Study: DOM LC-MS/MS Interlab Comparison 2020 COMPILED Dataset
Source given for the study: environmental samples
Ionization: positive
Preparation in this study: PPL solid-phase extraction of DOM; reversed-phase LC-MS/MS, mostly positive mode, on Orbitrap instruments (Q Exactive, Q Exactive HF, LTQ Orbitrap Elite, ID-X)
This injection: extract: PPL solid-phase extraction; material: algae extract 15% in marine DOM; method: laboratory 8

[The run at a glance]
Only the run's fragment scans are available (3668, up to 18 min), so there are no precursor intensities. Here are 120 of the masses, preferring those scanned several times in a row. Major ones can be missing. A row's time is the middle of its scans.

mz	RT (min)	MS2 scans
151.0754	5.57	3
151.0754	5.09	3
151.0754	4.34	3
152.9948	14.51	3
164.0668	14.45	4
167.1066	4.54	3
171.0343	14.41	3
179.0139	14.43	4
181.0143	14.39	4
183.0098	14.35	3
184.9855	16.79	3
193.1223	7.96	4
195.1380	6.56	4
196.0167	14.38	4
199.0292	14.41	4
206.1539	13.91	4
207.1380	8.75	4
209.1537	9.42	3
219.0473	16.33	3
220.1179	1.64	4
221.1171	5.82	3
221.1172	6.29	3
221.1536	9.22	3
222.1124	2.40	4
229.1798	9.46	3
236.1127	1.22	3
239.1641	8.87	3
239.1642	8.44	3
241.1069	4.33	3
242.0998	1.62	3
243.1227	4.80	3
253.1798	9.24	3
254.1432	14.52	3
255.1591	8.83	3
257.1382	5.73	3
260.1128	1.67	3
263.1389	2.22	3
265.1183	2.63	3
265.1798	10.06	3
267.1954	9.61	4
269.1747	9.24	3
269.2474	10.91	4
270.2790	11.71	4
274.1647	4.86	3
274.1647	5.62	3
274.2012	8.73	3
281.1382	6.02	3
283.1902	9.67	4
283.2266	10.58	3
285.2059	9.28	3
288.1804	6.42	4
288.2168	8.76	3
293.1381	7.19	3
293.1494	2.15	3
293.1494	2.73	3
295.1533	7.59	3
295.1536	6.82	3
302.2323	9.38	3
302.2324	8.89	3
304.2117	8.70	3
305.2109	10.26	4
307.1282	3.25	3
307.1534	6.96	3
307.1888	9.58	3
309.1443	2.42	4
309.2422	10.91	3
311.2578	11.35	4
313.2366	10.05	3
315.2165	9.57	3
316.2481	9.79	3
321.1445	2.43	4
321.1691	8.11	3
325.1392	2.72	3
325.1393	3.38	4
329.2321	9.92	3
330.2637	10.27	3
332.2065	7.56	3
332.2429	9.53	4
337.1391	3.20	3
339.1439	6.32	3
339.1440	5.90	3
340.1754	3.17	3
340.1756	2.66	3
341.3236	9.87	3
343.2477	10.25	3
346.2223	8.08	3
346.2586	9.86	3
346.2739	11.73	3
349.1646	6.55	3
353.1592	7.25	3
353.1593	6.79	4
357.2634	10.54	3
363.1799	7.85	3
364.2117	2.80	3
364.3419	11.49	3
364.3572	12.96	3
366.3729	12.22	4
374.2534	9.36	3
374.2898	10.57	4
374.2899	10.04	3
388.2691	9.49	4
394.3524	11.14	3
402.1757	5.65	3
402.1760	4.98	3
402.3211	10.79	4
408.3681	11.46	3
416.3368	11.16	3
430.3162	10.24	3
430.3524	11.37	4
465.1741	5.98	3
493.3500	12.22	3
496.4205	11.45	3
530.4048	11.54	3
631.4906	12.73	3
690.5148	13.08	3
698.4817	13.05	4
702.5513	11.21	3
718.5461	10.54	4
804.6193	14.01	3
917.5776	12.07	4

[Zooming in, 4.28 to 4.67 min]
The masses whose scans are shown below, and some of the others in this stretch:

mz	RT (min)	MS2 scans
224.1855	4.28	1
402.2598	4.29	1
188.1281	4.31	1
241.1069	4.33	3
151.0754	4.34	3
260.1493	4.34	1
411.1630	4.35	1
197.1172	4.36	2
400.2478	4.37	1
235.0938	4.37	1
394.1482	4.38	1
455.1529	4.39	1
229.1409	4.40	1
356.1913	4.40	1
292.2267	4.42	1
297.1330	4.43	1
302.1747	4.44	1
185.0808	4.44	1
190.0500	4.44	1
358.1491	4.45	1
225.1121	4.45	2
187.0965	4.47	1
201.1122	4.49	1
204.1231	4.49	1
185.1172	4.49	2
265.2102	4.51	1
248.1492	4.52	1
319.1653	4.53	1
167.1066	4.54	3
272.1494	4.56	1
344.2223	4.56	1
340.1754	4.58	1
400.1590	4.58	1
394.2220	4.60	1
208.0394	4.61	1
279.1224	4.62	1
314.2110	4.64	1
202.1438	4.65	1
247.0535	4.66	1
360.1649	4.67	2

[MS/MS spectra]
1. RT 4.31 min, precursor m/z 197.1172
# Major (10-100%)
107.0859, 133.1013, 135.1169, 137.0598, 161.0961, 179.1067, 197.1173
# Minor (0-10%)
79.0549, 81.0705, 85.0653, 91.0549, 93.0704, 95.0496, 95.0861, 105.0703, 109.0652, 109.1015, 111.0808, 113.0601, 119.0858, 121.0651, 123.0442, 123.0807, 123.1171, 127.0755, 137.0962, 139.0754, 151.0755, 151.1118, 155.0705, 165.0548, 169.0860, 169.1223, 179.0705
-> Putatively Loliolide (C11H16O3, [M+H]+): CC1(C)CC(O)CC2(C)OC(=O)C=C12 No standard was run, so an isomer is possible.
Fragment ions: 79.0549: C6H7+; 81.0705: C6H9+; 91.0549: C7H7+; 93.0704: C7H9+; 95.0496: C6H7O+; 95.0861: C7H11+; 105.0703: C8H9+ (C3H8O3 lost); 107.0859: C8H11+ (C3H6O3 lost); 109.0652: C7H9O+ (C4H8O2 lost); 109.1015: C8H13+ (C3H4O3 lost); 113.0601: C6H9O2+ (C5H8O lost); 119.0858: C9H11+ (C2H6O3 lost); 121.0651: C8H9O+ (C3H8O2 lost); 123.0442: C7H7O2+ (C4H10O lost); 123.0807: C8H11O+ (C3H6O2 lost); 123.1171: C9H15+ (C2H2O3 lost); 133.1013: C10H13+ (CH2O2 + H2O lost); 135.1169: C10H15+ (CH2O3 lost); 137.0598: C8H9O2+ (C3H8O lost); 137.0962: C9H13O+ (C2H4O2 lost); 151.0755: C9H11O2+ (C2H6O lost); 151.1118: C10H15O+ (CH2O2 lost); 161.0961: C11H13O+ (2 H2O lost); 169.1223: C10H17O2+ (CO lost); 179.1067: C11H15O2+ (H2O lost); 197.1173: C11H17O3+ (precursor)

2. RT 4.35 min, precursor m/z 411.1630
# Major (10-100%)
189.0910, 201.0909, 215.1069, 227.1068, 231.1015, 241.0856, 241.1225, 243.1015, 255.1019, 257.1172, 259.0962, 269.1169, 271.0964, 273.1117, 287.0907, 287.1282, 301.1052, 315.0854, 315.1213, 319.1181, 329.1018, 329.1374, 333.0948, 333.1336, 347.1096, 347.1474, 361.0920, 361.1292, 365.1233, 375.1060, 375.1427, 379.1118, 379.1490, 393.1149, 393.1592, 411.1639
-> Tentative composition C20H27O9+. A better scan would help confirm this.

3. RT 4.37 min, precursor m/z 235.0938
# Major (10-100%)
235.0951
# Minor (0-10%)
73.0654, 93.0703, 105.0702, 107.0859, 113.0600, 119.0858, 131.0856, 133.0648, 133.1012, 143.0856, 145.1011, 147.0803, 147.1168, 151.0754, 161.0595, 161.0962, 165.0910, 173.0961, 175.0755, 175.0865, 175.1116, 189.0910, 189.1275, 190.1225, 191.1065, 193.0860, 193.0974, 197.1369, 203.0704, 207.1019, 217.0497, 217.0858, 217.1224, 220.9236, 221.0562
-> Ion formula C11H16NaO4+; adduct and structure open. This ion alone may not settle the call.

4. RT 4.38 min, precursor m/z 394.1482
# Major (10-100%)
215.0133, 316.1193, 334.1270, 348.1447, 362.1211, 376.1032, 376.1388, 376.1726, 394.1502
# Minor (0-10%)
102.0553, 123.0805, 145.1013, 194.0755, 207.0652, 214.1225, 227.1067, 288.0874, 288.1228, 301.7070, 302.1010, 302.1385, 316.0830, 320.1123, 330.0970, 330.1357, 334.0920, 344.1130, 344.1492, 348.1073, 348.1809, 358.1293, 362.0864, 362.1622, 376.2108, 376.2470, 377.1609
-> Reads as metal adduct ion.

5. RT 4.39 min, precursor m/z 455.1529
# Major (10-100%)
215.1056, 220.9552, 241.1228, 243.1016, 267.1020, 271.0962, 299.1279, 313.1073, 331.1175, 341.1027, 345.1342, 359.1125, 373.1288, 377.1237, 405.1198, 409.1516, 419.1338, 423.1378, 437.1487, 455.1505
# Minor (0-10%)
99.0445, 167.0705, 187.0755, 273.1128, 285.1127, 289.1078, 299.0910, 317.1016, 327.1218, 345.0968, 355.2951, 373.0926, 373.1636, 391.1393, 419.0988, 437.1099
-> Mass differences fit 2 H2O to 419.1338. Low-mass fragments fit 99.0445 C5H7O2+. Formula: undetermined. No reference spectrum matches.

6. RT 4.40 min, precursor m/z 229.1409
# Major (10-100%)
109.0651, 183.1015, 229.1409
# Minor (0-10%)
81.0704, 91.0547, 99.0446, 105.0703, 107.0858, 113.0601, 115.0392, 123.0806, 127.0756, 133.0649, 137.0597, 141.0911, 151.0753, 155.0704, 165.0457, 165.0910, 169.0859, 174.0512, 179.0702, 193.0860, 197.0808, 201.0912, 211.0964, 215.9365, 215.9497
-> Ion formula C10H22NaO4+; adduct and structure open. This ion alone may not settle the call.

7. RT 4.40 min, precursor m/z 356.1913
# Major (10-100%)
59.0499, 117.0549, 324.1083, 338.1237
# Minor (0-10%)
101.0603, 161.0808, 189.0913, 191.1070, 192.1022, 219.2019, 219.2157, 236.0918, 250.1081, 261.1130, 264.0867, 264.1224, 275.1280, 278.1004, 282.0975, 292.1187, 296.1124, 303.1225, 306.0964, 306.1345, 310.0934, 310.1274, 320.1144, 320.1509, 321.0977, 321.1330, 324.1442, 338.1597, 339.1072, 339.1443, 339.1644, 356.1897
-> Tentatively COC(=O)COCCOCCOCCOCCOCC(=O)OC or a related isomer (C14H26O9, [M+NH4]+).
Fragment ions: 59.0499: C3H7O+; 117.0549: C5H9O3+; 161.0808: C7H13O4+; 356.1897: C14H30NO9+ (precursor)
Candidates for C14H26O9 [M+NH4]+, with the chance of each: COC(=O)COCCOCCOCCOCCOCC(=O)OC: 0.22; O=C(O)CCOCCOCCOCCOCCOCCC(=O)O: 0.09; something else: 0.69

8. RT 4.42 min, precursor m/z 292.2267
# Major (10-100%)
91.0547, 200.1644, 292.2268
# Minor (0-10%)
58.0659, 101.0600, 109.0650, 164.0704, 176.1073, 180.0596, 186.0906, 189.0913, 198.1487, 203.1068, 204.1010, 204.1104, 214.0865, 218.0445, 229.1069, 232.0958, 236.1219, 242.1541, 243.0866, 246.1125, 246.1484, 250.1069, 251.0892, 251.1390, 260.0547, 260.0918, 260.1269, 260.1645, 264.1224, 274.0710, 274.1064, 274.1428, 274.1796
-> Likely formula C18H30NO2 ([M]+, ion C18H30NO2+).
Fragment ions: 58.0659: C3H8N+; 91.0547: C7H7+; 101.0600: C5H9O2+; 109.0650: C7H9O+; 164.0704: C9H10NO2+; 176.1073: C11H14NO+; 198.1487: C11H20NO2+ (C7H10 lost); 200.1644: C11H22NO2+ (C7H8 lost); 292.2268: C18H30NO2+ (precursor)
Candidates, with the chance of each: C[N+](C)(CCCCCCCCC(=O)O)Cc1ccccc1 as [M]+ (in silico): 0.16; 11-(benzylamino)undecanoic acid, O=C(O)CCCCCCCCCCNCc1ccccc1 as [M+H]+: 0.05; something else: 0.79

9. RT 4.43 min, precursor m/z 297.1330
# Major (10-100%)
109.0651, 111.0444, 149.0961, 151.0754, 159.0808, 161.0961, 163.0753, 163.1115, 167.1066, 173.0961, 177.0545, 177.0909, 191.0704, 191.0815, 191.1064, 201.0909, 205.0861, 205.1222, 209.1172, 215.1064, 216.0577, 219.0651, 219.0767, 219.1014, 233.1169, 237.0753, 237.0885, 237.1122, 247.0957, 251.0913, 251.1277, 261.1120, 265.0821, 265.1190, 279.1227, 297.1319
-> Mass differences fit H2O to 279.1227, 2 H2O to 261.1120, CH2O2 to 251.1277, CH2O2 + H2O to 233.1169. Low-mass fragments fit 173.0961 C12H13O+, 161.0961 C11H13O+, 149.0961 C10H13O+, 111.0444 C6H7O2+, 109.0651 C7H9O+. Formula: undetermined. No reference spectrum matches.

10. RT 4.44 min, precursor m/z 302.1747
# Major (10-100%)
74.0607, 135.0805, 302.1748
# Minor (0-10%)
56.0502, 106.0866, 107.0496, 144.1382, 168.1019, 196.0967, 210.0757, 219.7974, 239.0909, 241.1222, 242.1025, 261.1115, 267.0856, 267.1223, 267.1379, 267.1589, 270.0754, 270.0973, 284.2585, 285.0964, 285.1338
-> Tentatively 4-[2-[4-(3-amino-2-hydroxypropoxy)phenyl]propan-2-yl]phenol, CC(C)(c1ccc(O)cc1)c1ccc(OCC(O)CN)cc1 or a related isomer (C18H23NO3, [M+H]+). Likely class: Benzene and substituted derivatives.
Fragment ions: 56.0502: C3H6N+; 74.0607: C3H8NO+; 107.0496: C7H7O+; 135.0805: C9H11O+; 267.1379: C18H19O2+ (H2O + NH3 lost); 302.1748: C18H24NO3+ (precursor)
Candidates for C18H23NO3 [M+H]+, with the chance of each: 4-[2-[4-(3-amino-2-hydroxypropoxy)phenyl]propan-2-yl]phenol, CC(C)(c1ccc(O)cc1)c1ccc(OCC(O)CN)cc1: 0.42; something else: 0.58

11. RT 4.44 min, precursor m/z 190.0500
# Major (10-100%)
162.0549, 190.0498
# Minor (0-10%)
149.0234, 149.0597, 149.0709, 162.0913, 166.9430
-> [M+H]+ of C10H7NO3; best candidate, uncertain: Kynurenic acid, O=C(O)c1cc(=O)c2ccccc2[nH]1.
Fragment ions: 149.0234: C8H5O3+ (C2H3N lost); 162.0549: C9H8NO2+ (CO lost); 190.0498: C10H8NO3+ (precursor)
Candidates for C10H7NO3 [M+H]+, with the chance of each: Kynurenic acid, O=C(O)c1cc(=O)c2ccccc2[nH]1: 0.50; 8-hydroxy-2-quinolinecarboxylic acid, O=C(O)c1ccc2cccc(O)c2n1: 0.06; something else: 0.44

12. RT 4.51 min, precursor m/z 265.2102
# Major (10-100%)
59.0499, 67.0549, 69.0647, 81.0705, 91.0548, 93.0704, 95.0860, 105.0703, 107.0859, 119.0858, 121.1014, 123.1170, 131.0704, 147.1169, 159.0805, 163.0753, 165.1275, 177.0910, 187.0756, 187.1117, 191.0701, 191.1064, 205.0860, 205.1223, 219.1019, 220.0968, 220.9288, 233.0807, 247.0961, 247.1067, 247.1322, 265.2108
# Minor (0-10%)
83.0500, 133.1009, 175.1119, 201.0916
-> Formula: undetermined. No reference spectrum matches.

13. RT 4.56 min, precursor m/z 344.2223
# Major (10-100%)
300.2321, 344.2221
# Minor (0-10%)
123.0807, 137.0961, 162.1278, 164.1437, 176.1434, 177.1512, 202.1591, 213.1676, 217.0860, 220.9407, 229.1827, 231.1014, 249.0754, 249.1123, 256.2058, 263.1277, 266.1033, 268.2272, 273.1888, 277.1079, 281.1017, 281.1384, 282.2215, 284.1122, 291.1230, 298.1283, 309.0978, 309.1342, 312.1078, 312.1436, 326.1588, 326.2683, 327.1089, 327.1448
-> Ion formula C21H30NO3+; adduct and structure open.
Fragment ions: 123.0807: C8H11O+; 137.0961: C9H13O+; 162.1278: C11H16N+; 164.1437: C11H18N+; 176.1434: C12H18N+; 177.1512: C12H19N+•; 202.1591: C14H20N+; 217.0860: C13H13O3+; 231.1014: C14H15O3+; 256.2058: C18H26N+ (C3H4O3 lost); 282.2215: C20H28N+ (CH2O3 lost); 300.2321: C20H30NO+ (CO2 lost); 344.2221: C21H30NO3+ (precursor)

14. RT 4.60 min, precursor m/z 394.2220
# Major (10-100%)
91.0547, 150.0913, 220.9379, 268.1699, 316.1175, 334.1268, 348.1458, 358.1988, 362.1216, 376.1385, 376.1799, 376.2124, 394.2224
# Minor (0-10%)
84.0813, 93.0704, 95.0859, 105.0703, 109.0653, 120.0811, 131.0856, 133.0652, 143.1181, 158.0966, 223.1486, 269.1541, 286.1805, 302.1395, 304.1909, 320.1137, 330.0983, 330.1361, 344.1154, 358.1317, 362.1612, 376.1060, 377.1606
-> Tentative composition C21H32NO6+. This spectrum alone may not be enough to confirm it.

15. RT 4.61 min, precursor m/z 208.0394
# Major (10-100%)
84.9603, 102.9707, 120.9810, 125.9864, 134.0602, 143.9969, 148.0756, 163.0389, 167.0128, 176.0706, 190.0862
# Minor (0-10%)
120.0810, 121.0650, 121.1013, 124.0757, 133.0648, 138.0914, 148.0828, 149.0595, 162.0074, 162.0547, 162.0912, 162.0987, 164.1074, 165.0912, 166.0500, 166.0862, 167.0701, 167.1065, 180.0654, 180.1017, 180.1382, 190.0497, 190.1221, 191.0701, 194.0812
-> Reads as inorganic or metal-containing ion.

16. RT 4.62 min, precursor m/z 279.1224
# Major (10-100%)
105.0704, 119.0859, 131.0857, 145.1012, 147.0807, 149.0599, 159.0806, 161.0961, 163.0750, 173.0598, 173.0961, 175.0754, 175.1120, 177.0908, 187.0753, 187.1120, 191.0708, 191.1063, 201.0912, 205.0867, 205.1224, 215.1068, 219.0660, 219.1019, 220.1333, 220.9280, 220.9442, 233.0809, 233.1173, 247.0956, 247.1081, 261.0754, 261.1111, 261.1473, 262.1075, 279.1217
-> Ion formula C15H19O5+; adduct and structure open.
Fragment ions: 105.0704: C8H9+; 119.0859: C9H11+; 131.0857: C10H11+; 145.1012: C11H13+; 147.0807: C10H11O+; 149.0599: C9H9O2+; 159.0806: C11H11O+; 161.0961: C11H13O+; 163.0750: C10H11O2+; 173.0598: C11H9O2+; 173.0961: C12H13O+; 175.0754: C11H11O2+; 175.1120: C12H15O+; 177.0908: C11H13O2+; 187.0753: C12H11O2+ (C3H8O3 lost); 187.1120: C13H15O+ (C2H4O4 lost); 191.0708: C11H11O3+ (C4H8O2 lost); 191.1063: C12H15O2+ (C3H4O3 lost); 201.0912: C13H13O2+ (C2H6O3 lost); 205.0867: C12H13O3+ (C3H6O2 lost); 205.1224: C13H17O2+ (C2H2O3 lost); 215.1068: C14H15O2+ (CH2O2 + H2O lost); 219.0660: C12H11O4+ (C3H8O lost); 219.1019: C13H15O3+ (C2H4O2 lost); 233.0809: C13H13O4+ (C2H6O lost); 233.1173: C14H17O3+ (CH2O2 lost); 279.1217: C15H19O5+ (precursor)

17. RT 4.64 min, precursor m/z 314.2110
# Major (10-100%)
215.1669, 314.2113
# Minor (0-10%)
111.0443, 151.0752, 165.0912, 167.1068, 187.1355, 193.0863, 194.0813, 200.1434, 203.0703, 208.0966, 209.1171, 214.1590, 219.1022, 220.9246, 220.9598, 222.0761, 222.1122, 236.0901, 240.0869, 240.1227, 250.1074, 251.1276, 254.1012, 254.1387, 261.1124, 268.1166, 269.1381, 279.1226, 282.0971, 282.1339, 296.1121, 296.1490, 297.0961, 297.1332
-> Tentative composition C20H28NO2+.

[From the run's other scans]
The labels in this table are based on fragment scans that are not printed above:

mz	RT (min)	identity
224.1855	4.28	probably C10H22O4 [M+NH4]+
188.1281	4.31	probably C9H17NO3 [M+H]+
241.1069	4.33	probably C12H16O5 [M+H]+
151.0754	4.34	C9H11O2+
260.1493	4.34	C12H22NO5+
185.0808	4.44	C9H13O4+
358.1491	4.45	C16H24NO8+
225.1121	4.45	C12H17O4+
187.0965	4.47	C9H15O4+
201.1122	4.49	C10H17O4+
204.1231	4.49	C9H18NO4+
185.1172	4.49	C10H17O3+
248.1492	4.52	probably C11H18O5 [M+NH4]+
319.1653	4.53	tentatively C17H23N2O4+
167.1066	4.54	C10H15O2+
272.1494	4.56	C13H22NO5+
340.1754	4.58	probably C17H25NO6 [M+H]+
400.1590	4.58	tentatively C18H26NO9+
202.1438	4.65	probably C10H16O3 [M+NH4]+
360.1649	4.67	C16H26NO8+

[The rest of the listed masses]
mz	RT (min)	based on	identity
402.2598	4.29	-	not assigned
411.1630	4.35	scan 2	tentatively C20H27O9+
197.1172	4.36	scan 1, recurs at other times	putatively Loliolide, C11H16O3 [M+H]+ (perhaps background, or a peak's tail)
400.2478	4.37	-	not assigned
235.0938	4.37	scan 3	probably C11H16NaO4+
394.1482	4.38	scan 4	probably a metal adduct ion
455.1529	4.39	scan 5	not assigned
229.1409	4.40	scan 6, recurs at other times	probably C10H22NaO4+ (perhaps background, or a peak's tail)
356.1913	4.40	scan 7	tentatively COC(=O)COCCOCCOCCOCCOCC(=O)OC or an isomer, C14H26O9 [M+NH4]+, usually a lab contaminant
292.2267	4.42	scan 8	probably C18H30NO2 [M]+
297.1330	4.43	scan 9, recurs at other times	not assigned (perhaps background, or a peak's tail)
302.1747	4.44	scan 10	tentatively 4-[2-[4-(3-amino-2-hydroxypropoxy)phenyl]propan-2-yl]phenol or an isomer, C18H23NO3 [M+H]+, usually a lab contaminant
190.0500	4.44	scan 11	tentatively Kynurenic acid, C10H7NO3 [M+H]+
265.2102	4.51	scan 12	not assigned
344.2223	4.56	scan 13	C21H30NO3+
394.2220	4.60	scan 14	tentatively C21H32NO6+
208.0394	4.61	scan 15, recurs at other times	probably an inorganic or metal-containing ion (perhaps background, or a peak's tail)
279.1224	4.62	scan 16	C15H19O5+
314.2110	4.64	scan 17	tentatively C20H28NO2+
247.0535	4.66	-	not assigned